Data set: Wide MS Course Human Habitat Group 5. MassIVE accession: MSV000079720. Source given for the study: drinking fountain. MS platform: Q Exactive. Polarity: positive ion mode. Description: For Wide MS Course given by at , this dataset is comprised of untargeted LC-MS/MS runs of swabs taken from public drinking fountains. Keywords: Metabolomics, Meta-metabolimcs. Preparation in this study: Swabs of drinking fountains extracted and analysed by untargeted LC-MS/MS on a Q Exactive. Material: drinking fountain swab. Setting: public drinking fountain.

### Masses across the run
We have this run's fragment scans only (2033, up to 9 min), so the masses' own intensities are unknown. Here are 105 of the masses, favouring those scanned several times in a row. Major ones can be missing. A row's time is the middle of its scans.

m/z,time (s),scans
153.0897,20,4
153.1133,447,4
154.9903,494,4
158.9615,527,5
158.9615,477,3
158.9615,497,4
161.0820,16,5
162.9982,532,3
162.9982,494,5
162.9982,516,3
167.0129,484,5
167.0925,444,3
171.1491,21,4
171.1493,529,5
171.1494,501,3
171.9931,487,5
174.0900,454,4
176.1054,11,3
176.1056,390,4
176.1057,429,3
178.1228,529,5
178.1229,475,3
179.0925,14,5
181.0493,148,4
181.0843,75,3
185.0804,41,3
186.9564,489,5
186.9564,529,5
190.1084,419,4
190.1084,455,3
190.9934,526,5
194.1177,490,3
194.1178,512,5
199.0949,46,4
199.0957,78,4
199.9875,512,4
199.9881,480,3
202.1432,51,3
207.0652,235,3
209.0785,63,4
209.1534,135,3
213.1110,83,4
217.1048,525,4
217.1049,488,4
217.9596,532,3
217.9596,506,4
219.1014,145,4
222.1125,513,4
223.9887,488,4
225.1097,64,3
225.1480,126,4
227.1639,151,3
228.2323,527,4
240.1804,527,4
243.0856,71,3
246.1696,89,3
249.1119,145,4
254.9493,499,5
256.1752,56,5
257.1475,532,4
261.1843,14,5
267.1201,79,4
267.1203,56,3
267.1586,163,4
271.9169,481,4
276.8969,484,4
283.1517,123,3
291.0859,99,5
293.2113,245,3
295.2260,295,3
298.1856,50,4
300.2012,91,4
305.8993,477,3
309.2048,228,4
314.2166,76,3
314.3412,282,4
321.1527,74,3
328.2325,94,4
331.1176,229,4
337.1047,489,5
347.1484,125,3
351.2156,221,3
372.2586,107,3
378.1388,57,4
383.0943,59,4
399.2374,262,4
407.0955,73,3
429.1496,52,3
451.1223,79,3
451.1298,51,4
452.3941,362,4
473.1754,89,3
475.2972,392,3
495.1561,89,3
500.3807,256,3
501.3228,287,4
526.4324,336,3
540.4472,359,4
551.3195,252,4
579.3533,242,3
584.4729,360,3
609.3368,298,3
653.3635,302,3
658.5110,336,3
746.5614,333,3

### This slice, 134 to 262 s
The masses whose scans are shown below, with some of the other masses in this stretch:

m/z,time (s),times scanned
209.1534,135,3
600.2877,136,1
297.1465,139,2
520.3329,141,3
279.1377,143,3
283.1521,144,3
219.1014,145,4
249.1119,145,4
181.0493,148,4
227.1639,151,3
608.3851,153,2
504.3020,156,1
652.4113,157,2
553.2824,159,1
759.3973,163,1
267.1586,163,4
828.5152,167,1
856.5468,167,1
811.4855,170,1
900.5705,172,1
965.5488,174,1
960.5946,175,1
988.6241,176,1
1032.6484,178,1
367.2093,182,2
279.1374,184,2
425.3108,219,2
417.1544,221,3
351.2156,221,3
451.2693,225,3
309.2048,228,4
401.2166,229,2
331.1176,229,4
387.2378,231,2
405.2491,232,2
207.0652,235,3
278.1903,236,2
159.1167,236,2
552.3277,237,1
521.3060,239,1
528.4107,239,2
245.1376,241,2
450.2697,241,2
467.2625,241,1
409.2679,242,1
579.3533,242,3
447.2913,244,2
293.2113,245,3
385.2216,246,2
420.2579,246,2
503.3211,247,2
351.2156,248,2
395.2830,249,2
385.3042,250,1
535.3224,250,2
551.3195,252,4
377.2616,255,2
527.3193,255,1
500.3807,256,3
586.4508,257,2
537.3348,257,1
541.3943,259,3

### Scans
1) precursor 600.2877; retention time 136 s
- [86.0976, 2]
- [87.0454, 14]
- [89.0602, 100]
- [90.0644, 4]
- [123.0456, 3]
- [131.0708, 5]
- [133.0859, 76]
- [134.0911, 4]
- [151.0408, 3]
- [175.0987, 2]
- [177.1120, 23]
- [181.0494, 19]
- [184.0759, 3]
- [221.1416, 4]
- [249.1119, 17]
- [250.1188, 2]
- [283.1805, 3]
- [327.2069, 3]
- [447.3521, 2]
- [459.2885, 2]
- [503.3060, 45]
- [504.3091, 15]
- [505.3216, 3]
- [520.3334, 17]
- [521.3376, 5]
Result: [M+NH4]+ of C22H46O15S; best candidate, uncertain: O=S(=O)(O)OCCOCCOCCOCCOCCOCCOCCOCCOCCOCCOCCO. Estimated probability 0.65.
Candidates for C22H46O15S [M+NH4]+, with the chance of each: O=S(=O)(O)OCCOCCOCCOCCOCCOCCOCCOCCOCCOCCOCCO: 0.65 | something else: 0.35
Peak formulas, by exact mass: 89.0602 C4H9O2+ | 131.0708 C6H11O3+ | 177.1120 C8H17O4+ | 181.0494 C9H9O4+ | 249.1119 C14H17O4+ | 503.3060 C22H47O12+

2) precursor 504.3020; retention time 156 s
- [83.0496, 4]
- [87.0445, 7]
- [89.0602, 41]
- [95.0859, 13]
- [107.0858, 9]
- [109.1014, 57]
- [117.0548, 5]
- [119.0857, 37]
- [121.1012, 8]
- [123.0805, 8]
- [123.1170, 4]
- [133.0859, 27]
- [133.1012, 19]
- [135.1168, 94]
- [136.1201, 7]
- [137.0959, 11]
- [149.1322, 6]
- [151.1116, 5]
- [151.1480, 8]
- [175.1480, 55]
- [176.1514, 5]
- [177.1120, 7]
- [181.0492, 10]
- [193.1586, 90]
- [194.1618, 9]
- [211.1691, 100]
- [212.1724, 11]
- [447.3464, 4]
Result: Best ion formula, uncertain: C21H46NO12+. Estimated probability 0.56.
Candidates for C21H42O12 [M+NH4]+, with the chance of each: O=C(O)CCOCCOCCOCCOCCOCCOCCOCCOCCOCCO: 0.12 | COC(=O)COCCOCCOCCOCCOCCOCCOCCOCCOCCO: 0.07 | O=COCCOCCOCCOCCOCCOCCOCCOCCOCCOCCO (in silico): 0.06 | something else: 0.75
Peak formulas, by exact mass: 83.0496 C5H7O+ | 87.0445 C4H7O2+ | 89.0602 C4H9O2+ | 95.0859 C7H11+ | 107.0858 C8H11+ | 109.1014 C8H13+ | 117.0548 C5H9O3+ | 119.0857 C9H11+ | 121.1012 C9H13+ | 123.0805 C8H11O+ | 123.1170 C9H15+ | 135.1168 C10H15+ | 137.0959 C9H13O+ | 149.1322 C11H17+ | 151.1116 C10H15O+ | 151.1480 C11H19+ | 175.1480 C13H19+ | 177.1120 C8H17O4+ | 181.0492 C9H9O4+ | 193.1586 C13H21O+ | 211.1691 C13H23O2+

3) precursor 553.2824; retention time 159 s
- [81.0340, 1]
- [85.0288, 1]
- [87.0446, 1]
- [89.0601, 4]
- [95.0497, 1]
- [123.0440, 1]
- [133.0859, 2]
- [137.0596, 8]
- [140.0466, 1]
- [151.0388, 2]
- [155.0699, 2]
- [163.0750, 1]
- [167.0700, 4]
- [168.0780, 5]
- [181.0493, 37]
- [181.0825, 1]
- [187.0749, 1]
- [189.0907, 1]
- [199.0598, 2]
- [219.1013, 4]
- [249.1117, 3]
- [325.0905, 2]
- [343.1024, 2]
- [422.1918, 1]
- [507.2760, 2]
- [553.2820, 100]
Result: Likely formula C23H46O13 ([M+Na]+, ion C23H46NaO13+). Estimated probability 0.81. Likely class: Carboxylic acids and derivatives. Another ion of the same compound would help confirm this.
Peak formulas, by exact mass: 89.0601 C4H9O2+ | 137.0596 C8H9O2+ | 151.0388 C8H7O3+ | 155.0699 C8H11O3+ | 167.0700 C9H11O3+ | 168.0780 C9H12O3+• | 181.0493 C9H9O4+ | 199.0598 C9H11O5+ | 219.1013 C13H15O3+ | 249.1117 C14H17O4+ | 507.2760 C22H44NaO11+ | 553.2820 C23H46NaO13+ precursor

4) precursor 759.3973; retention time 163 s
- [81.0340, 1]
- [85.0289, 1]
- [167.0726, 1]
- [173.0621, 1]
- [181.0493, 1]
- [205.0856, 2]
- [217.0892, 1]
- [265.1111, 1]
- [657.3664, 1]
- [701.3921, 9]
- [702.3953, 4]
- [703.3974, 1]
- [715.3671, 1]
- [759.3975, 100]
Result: By mass alone: 85.0289 C4H5O2+, 81.0340 C5H5O+. No confident formula. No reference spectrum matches.

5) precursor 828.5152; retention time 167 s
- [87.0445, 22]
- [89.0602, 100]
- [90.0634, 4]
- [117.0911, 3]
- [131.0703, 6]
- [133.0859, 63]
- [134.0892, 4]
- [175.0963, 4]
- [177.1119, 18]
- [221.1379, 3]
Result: Likely OCCOCCOCCOCCOCCOCCOCCOCCOCCOCCOCCOCCOCCOCCOCCOCCOCCOCCO (C36H74O19, [M+NH4]+). Estimated probability 0.70. Likely class: Organooxygen compounds.
Candidates for C36H74O19 [M+NH4]+, with the chance of each: OCCOCCOCCOCCOCCOCCOCCOCCOCCOCCOCCOCCOCCOCCOCCOCCOCCOCCO: 0.70 | something else: 0.30
Peak formulas, by exact mass: 87.0445 C4H7O2+ | 89.0602 C4H9O2+ (piece *CCOCCO) | 131.0703 C6H11O3+ | 175.0963 C8H15O4+ | 177.1119 C8H17O4+ (piece *CCOCCOCCOCCO)

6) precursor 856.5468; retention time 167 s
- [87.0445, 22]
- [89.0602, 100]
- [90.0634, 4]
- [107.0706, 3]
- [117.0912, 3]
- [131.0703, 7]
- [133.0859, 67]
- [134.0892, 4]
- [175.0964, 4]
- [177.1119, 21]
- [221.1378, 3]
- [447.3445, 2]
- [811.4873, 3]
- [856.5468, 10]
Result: Best ion formula, uncertain: C38H82NO19+. Estimated probability 0.66. Likely class: Organooxygen compounds.
Candidates for C38H78O19 [M+NH4]+, with the chance of each: CCC(CO)(COCCOCCOCCOCCOCCOCCOCCOCCO)COCCOCCOCCOCCOCCOCCOCCOCCO (in silico): 0.08 | OCCOCCOCCOCCOCCOCCOCCOCCOCCCCOCCOCCOCCOCCOCCOCCOCCOCCOCCO: 0.04 | something else: 0.88
Peak formulas, by exact mass: 87.0445 C4H7O2+ | 89.0602 C4H9O2+ | 131.0703 C6H11O3+ | 175.0964 C8H15O4+ | 177.1119 C8H17O4+ | 856.5468 C38H82NO19+ precursor

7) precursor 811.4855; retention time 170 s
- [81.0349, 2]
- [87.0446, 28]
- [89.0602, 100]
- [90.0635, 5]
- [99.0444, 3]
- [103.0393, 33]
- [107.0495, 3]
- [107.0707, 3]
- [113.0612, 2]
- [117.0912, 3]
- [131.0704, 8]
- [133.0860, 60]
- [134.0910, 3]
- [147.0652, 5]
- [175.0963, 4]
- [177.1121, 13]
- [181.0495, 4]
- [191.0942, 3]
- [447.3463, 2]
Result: Elutes with scan 5, and the two masses fit one molecule, C36H74O19, as [M+NH4]+ there and [M+H]+ here. So this ion is probably C36H75O19+.
Peak formulas, by exact mass: 87.0446 C4H7O2+ | 89.0602 C4H9O2+ | 103.0393 C4H7O3+ | 131.0704 C6H11O3+ | 147.0652 C6H11O4+ | 175.0963 C8H15O4+ | 177.1121 C8H17O4+

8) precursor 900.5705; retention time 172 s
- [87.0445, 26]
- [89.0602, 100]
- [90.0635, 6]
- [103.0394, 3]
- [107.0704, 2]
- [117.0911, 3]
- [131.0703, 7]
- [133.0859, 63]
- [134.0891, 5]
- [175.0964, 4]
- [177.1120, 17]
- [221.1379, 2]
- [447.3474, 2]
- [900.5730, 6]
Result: Best ion formula, uncertain: C40H86NO20+. Estimated probability 0.51.
Peak formulas, by exact mass: 87.0445 C4H7O2+ | 89.0602 C4H9O2+ | 131.0703 C6H11O3+ | 175.0964 C8H15O4+ | 177.1120 C8H17O4+ | 900.5730 C40H86NO20+ precursor

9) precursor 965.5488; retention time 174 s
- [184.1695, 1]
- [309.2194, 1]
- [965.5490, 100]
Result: The ion is C42H86NaO22+. Another ion of the same compound would help confirm this.

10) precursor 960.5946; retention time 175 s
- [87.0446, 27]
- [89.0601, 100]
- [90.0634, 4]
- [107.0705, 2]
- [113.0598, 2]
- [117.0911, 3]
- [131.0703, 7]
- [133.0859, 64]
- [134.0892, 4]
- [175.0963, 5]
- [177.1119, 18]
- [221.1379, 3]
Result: Likely OCCOCCOCCOCCOCCOCCOCCOCCOCCOCCOCCOCCOCCOCCOCCOCCOCCOCCOCCOCCOCCO (C42H86O22, [M+NH4]+). Estimated probability 0.77. Likely class: Organooxygen compounds.
Candidates for C42H86O22 [M+NH4]+, with the chance of each: OCCOCCOCCOCCOCCOCCOCCOCCOCCOCCOCCOCCOCCOCCOCCOCCOCCOCCOCCOCCOCCO: 0.77 | something else: 0.23
Peak formulas, by exact mass: 87.0446 C4H7O2+ | 89.0601 C4H9O2+ (piece *CCOCCO) | 131.0703 C6H11O3+ | 175.0963 C8H15O4+ | 177.1119 C8H17O4+ (piece *CCOCCOCCOCCO)

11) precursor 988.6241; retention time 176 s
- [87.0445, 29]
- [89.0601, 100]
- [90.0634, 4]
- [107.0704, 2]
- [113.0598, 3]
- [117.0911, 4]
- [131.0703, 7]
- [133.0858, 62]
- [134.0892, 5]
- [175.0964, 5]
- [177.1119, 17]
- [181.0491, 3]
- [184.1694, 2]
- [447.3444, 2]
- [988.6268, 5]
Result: Best ion formula, uncertain: C44H94NO22+. Estimated probability 0.52.
Candidates for C44H90O22 [M+NH4]+, with the chance of each: OCCOCCOCCOCCOCCOCCOCCOCCOCCOCCOCCCCOCCOCCOCCOCCOCCOCCOCCOCCOCCOCCO: 0.08 | CCOCCOCCOCCOCCOCCOCCOCCOCCOCCOCCOCCOCCOCCOCCOCCOCCOCCOCCOCCOCCOCCO (in silico): 0.08 | something else: 0.84
Peak formulas, by exact mass: 87.0445 C4H7O2+ | 89.0601 C4H9O2+ | 131.0703 C6H11O3+ | 175.0964 C8H15O4+ | 177.1119 C8H17O4+ | 988.6268 C44H94NO22+ precursor

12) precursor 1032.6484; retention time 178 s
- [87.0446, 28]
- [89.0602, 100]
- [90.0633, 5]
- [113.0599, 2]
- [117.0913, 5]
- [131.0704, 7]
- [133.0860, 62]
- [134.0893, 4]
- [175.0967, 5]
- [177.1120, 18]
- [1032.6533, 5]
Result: By mass alone: 131.0704 C6H11O3+, 89.0602 C4H9O2+, 87.0446 C4H7O2+. No confident formula. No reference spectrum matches.

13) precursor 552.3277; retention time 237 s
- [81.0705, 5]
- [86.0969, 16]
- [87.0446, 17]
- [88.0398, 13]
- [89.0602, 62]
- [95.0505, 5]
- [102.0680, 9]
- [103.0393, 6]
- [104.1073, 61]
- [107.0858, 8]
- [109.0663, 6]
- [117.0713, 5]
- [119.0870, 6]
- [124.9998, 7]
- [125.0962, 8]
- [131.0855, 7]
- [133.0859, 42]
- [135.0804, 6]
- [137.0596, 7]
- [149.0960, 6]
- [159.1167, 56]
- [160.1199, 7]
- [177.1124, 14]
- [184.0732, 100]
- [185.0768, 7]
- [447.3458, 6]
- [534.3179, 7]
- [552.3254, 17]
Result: Tentatively the lipid PC 18:1;O (C26H50NO9P, [M+H]+). This scan alone may not settle the call. Estimated probability 0.68.
Peak formulas, by exact mass: 81.0705 C6H9+ | 86.0969 C5H12N+ | 87.0446 C4H7O2+ | 88.0398 C3H6NO2+ | 89.0602 C4H9O2+ | 103.0393 C4H7O3+ | 104.1073 C5H14NO+ | 107.0858 C8H11+ | 124.9998 C2H6O4P+ | 125.0962 C8H13O+ | 131.0855 C10H11+ | 135.0804 C9H11O+ | 137.0596 C8H9O2+ | 149.0960 C10H13O+ | 159.1167 C12H15+ | 177.1124 C8H17O4+ | 184.0732 C5H15NO4P+ | 534.3179 C26H49NO8P+ | 552.3254 C26H51NO9P+ precursor

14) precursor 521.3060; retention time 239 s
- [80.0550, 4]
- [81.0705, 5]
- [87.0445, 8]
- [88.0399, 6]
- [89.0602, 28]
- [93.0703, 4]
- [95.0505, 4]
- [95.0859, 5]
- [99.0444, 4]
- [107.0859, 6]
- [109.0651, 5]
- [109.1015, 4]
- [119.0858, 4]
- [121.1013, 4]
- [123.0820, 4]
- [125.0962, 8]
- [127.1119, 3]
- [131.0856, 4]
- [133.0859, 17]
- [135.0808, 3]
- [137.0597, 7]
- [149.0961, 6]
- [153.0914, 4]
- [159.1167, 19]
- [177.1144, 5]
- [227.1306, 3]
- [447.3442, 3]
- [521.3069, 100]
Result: By mass alone: 159.1167 C12H15+, 153.0914 C9H13O2+, 149.0961 C10H13O+, 135.0808 C9H11O+, 131.0856 C10H11+, 127.1119 C8H15O+, 125.0962 C8H13O+, 121.1013 C9H13+, 119.0858 C9H11+, 109.1015 C8H13+, 109.0651 C7H9O+, 107.0859 C8H11+, 99.0444 C5H7O2+, 95.0859 C7H11+, 93.0703 C7H9+, 89.0602 C4H9O2+, 88.0399 C3H6NO2+, 87.0445 C4H7O2+, 81.0705 C6H9+. Ranked ion formulas (unconfirmed): C24H45N2O10+, score 0.35. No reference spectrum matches.

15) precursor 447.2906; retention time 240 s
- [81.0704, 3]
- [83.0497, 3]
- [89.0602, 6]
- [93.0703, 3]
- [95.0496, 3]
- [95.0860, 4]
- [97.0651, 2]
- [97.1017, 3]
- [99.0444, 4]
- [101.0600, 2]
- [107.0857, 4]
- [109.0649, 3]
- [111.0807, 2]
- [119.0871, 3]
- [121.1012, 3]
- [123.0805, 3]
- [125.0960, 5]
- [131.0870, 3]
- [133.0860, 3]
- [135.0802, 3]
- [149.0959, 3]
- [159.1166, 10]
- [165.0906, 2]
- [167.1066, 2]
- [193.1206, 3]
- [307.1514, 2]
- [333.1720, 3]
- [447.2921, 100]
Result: Best ion formula, uncertain: C21H44NaO8+. Another ion of the same compound would help confirm this. Estimated probability 0.57.
Peak formulas, by exact mass: 81.0704 C6H9+ | 83.0497 C5H7O+ | 89.0602 C4H9O2+ | 93.0703 C7H9+ | 95.0496 C6H7O+ | 95.0860 C7H11+ | 97.0651 C6H9O+ | 97.1017 C7H13+ | 99.0444 C5H7O2+ | 101.0600 C5H9O2+ | 107.0857 C8H11+ | 109.0649 C7H9O+ | 111.0807 C7H11O+ | 121.1012 C9H13+ | 123.0805 C8H11O+ | 125.0960 C8H13O+ | 135.0802 C9H11O+ | 149.0959 C10H13O+ | 159.1166 C12H15+ | 165.0906 C10H13O2+ | 167.1066 C10H15O2+ | 447.2921 C21H44NaO8+ precursor

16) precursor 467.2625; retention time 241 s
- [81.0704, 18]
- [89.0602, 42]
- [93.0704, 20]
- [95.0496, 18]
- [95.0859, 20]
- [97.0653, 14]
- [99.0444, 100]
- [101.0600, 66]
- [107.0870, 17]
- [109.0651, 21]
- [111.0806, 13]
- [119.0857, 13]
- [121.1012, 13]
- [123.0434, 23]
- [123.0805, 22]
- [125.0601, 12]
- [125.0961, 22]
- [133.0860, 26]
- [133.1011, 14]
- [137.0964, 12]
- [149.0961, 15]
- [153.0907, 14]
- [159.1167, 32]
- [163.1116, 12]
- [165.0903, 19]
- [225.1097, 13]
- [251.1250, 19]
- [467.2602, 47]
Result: Ranked ion formulas (unconfirmed): C25H39O8+, score 0.71. Under C25H39O8+: assigned product ions: 165.0903 C10H13O2+, 163.1116 C11H15O+, 159.1167 C12H15+, 153.0907 C9H13O2+, 149.0961 C10H13O+, 137.0964 C9H13O+, 125.0961 C8H13O+, 125.0601 C7H9O2+, 123.0805 C8H11O+, 123.0434 C7H7O2+, 121.1012 C9H13+, 119.0857 C9H11+, 111.0806 C7H11O+, 109.0651 C7H9O+, 101.0600 C5H9O2+, 99.0444 C5H7O2+, 97.0653 C6H9O+, 95.0859 C7H11+, 95.0496 C6H7O+, 93.0704 C7H9+, 89.0602 C4H9O2+, 81.0704 C6H9+. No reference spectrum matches.

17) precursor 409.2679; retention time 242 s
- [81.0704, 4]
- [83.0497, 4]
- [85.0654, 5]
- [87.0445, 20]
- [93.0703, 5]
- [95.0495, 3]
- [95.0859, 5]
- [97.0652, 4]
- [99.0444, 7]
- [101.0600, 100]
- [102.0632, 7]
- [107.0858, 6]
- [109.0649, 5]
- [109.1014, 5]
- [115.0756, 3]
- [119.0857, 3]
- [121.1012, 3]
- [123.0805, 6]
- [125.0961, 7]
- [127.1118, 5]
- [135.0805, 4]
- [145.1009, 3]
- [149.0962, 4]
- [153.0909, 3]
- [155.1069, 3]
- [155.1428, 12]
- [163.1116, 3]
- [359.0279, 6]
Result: By mass alone: 155.1428 C10H19O+, 125.0961 C8H13O+, 123.0805 C8H11O+, 107.0858 C8H11+, 101.0600 C5H9O2+, 99.0444 C5H7O2+, 87.0445 C4H7O2+. Ranked ion formulas (unconfirmed): C22H37N2O5+, score 0.15. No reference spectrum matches.

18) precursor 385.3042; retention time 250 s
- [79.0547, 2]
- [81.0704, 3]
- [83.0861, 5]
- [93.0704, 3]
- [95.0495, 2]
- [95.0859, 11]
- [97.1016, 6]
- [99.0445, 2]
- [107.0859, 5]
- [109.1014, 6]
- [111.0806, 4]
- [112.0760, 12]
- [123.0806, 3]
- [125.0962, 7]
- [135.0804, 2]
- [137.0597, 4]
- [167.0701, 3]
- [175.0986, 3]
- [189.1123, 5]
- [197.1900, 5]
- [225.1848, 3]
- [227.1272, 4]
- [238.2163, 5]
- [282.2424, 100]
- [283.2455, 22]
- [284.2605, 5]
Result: Likely formula C21H40N2O4 ([M+H]+, ion C21H41N2O4+). Estimated probability 0.72. Likely class: Carboxylic acids and derivatives.
Peak formulas, by exact mass: 83.0861 C6H11+ | 95.0859 C7H11+ | 97.1016 C7H13+ | 107.0859 C8H11+ | 109.1014 C8H13+ | 112.0760 C6H10NO+ | 125.0962 C8H13O+ | 137.0597 C8H9O2+ | 189.1123 C9H17O4+ | 197.1900 C13H25O+ | 238.2163 C15H28NO+ | 282.2424 C17H32NO2+

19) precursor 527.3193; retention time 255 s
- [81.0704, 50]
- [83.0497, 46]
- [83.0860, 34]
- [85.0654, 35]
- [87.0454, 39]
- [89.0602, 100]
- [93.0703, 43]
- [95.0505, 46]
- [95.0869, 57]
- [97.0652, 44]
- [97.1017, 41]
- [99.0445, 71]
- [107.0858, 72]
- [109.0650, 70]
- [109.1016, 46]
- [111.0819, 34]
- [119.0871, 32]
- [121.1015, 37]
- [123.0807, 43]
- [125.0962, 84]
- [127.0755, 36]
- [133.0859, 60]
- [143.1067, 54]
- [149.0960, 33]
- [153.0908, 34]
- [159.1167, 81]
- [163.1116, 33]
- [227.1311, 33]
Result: By mass alone: 163.1116 C11H15O+, 159.1167 C12H15+, 149.0960 C10H13O+, 143.1067 C8H15O2+, 127.0755 C7H11O2+, 125.0962 C8H13O+, 123.0807 C8H11O+, 121.1015 C9H13+, 109.1016 C8H13+, 109.0650 C7H9O+, 107.0858 C8H11+, 99.0445 C5H7O2+, 97.1017 C7H13+, 97.0652 C6H9O+, 93.0703 C7H9+, 89.0602 C4H9O2+, 85.0654 C5H9O+, 83.0860 C6H11+, 83.0497 C5H7O+, 81.0704 C6H9+. Ranked ion formulas (unconfirmed): C28H47O9+, score 0.30. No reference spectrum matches. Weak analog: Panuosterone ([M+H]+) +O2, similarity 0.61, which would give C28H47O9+.

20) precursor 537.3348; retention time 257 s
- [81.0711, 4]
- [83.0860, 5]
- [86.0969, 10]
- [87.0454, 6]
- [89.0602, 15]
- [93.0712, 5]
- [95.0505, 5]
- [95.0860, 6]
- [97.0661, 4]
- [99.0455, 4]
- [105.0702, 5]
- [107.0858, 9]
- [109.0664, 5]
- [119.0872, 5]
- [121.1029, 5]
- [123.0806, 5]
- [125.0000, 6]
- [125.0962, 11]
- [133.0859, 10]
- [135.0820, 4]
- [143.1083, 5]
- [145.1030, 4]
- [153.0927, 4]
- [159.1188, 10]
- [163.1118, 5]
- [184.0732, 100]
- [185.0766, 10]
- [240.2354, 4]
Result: By mass alone: 163.1118 C11H15O+, 125.0962 C8H13O+, 107.0858 C8H11+, 95.0860 C7H11+, 89.0602 C4H9O2+, 86.0969 C5H12N+. No confident formula. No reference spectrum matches.

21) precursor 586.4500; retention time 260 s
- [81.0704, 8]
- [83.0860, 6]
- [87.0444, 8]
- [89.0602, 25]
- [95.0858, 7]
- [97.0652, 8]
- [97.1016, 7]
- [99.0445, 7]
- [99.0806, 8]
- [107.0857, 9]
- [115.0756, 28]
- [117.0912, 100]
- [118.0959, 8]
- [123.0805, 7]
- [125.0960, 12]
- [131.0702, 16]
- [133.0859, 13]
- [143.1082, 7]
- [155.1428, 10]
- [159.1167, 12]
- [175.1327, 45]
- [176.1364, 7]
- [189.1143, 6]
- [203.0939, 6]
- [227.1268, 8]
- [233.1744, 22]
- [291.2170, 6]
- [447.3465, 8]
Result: By mass alone: 159.1167 C12H15+, 131.0702 C6H11O3+, 125.0960 C8H13O+, 123.0805 C8H11O+, 117.0912 C6H13O2+, 115.0756 C6H11O2+, 107.0857 C8H11+, 99.0806 C6H11O+, 99.0445 C5H7O2+, 97.1016 C7H13+, 97.0652 C6H9O+, 95.0858 C7H11+, 89.0602 C4H9O2+, 87.0444 C4H7O2+, 83.0860 C6H11+, 81.0704 C6H9+. No confident formula. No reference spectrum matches.

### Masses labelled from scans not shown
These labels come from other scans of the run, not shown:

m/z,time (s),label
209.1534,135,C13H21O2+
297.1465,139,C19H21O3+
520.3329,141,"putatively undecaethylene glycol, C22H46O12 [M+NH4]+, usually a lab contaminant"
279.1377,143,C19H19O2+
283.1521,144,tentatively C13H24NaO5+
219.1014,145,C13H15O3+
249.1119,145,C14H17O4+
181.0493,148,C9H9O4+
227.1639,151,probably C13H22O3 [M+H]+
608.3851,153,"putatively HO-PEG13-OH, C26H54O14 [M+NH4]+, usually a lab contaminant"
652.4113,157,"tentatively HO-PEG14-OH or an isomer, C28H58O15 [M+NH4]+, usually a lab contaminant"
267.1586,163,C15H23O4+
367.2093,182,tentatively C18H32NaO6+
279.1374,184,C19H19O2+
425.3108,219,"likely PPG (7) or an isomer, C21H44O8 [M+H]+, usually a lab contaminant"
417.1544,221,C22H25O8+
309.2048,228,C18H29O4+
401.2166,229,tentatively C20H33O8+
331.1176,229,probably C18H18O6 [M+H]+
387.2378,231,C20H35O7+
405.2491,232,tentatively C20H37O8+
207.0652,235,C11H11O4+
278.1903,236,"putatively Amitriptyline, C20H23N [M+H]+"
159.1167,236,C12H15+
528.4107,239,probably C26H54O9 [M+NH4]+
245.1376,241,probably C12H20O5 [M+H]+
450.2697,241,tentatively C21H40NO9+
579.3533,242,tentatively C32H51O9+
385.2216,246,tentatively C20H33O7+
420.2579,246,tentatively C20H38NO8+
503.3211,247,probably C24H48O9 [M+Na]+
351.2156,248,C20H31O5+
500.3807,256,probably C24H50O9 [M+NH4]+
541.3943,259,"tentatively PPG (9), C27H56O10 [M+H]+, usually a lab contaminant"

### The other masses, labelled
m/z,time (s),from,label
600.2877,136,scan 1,"tentatively O=S(=O)(O)OCCOCCOCCOCCOCCOCCOCCOCCOCCOCCOCCO, C22H46O15S [M+NH4]+, usually a lab contaminant"
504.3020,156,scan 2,"tentatively C21H46NO12+, in a PEG-type series, so probably a contaminant"
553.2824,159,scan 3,probably C23H46O13 [M+Na]+
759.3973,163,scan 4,unlabelled
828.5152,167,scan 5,"likely OCCOCCOCCOCCOCCOCCOCCOCCOCCOCCOCCOCCOCCOCCOCCOCCOCCOCCO, C36H74O19 [M+NH4]+, usually a lab contaminant"
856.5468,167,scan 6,"tentatively C38H82NO19+, in a PEG-type series, so probably a contaminant"
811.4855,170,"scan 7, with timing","probably [M+H]+ of the molecule that gives 828.5152 (C36H74O19), usually a lab contaminant"
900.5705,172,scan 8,"tentatively C40H86NO20+, in a PEG-type series, so probably a contaminant"
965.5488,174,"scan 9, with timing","probably [M+Na]+ of the molecule that gives 960.5946 (C42H86O22), usually a lab contaminant"
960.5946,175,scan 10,"likely OCCOCCOCCOCCOCCOCCOCCOCCOCCOCCOCCOCCOCCOCCOCCOCCOCCOCCOCCOCCOCCO, C42H86O22 [M+NH4]+, usually a lab contaminant"
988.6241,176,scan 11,tentatively C44H94NO22+
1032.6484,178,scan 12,unlabelled
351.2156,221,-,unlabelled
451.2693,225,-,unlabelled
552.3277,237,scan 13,"tentatively PC 18:1;O, C26H50NO9P [M+H]+"
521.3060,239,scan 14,unlabelled
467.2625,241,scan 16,unlabelled
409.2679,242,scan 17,unlabelled
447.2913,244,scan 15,tentatively C21H44NaO8+
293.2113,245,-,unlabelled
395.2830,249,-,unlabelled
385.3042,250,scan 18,probably C21H40N2O4 [M+H]+
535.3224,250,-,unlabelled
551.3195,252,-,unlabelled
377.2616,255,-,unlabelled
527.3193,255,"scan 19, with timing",probably [M+2Na-H]+ of the molecule that gives 500.3807 (C24H50O9)
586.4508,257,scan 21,unlabelled
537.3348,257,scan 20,unlabelled

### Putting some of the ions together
- At 167 s, 2 masses probably come from one molecule, likely OCCOCCOCCOCCOCCOCCOCCOCCOCCOCCOCCOCCOCCOCCOCCOCCOCCOCCO (C36H74O19), usually a lab contaminant: 828.5152 [M+NH4]+ and 811.4855 [M+H]+.
- At 175 s, 2 masses probably come from one molecule, likely OCCOCCOCCOCCOCCOCCOCCOCCOCCOCCOCCOCCOCCOCCOCCOCCOCCOCCOCCOCCOCCO (C42H86O22), usually a lab contaminant: 960.5946 [M+NH4]+ and 965.5488 [M+Na]+.
- At 256 s, 2 masses probably come from one molecule, C24H50O9: 500.3807 [M+NH4]+ and 527.3193 [M+2Na-H]+.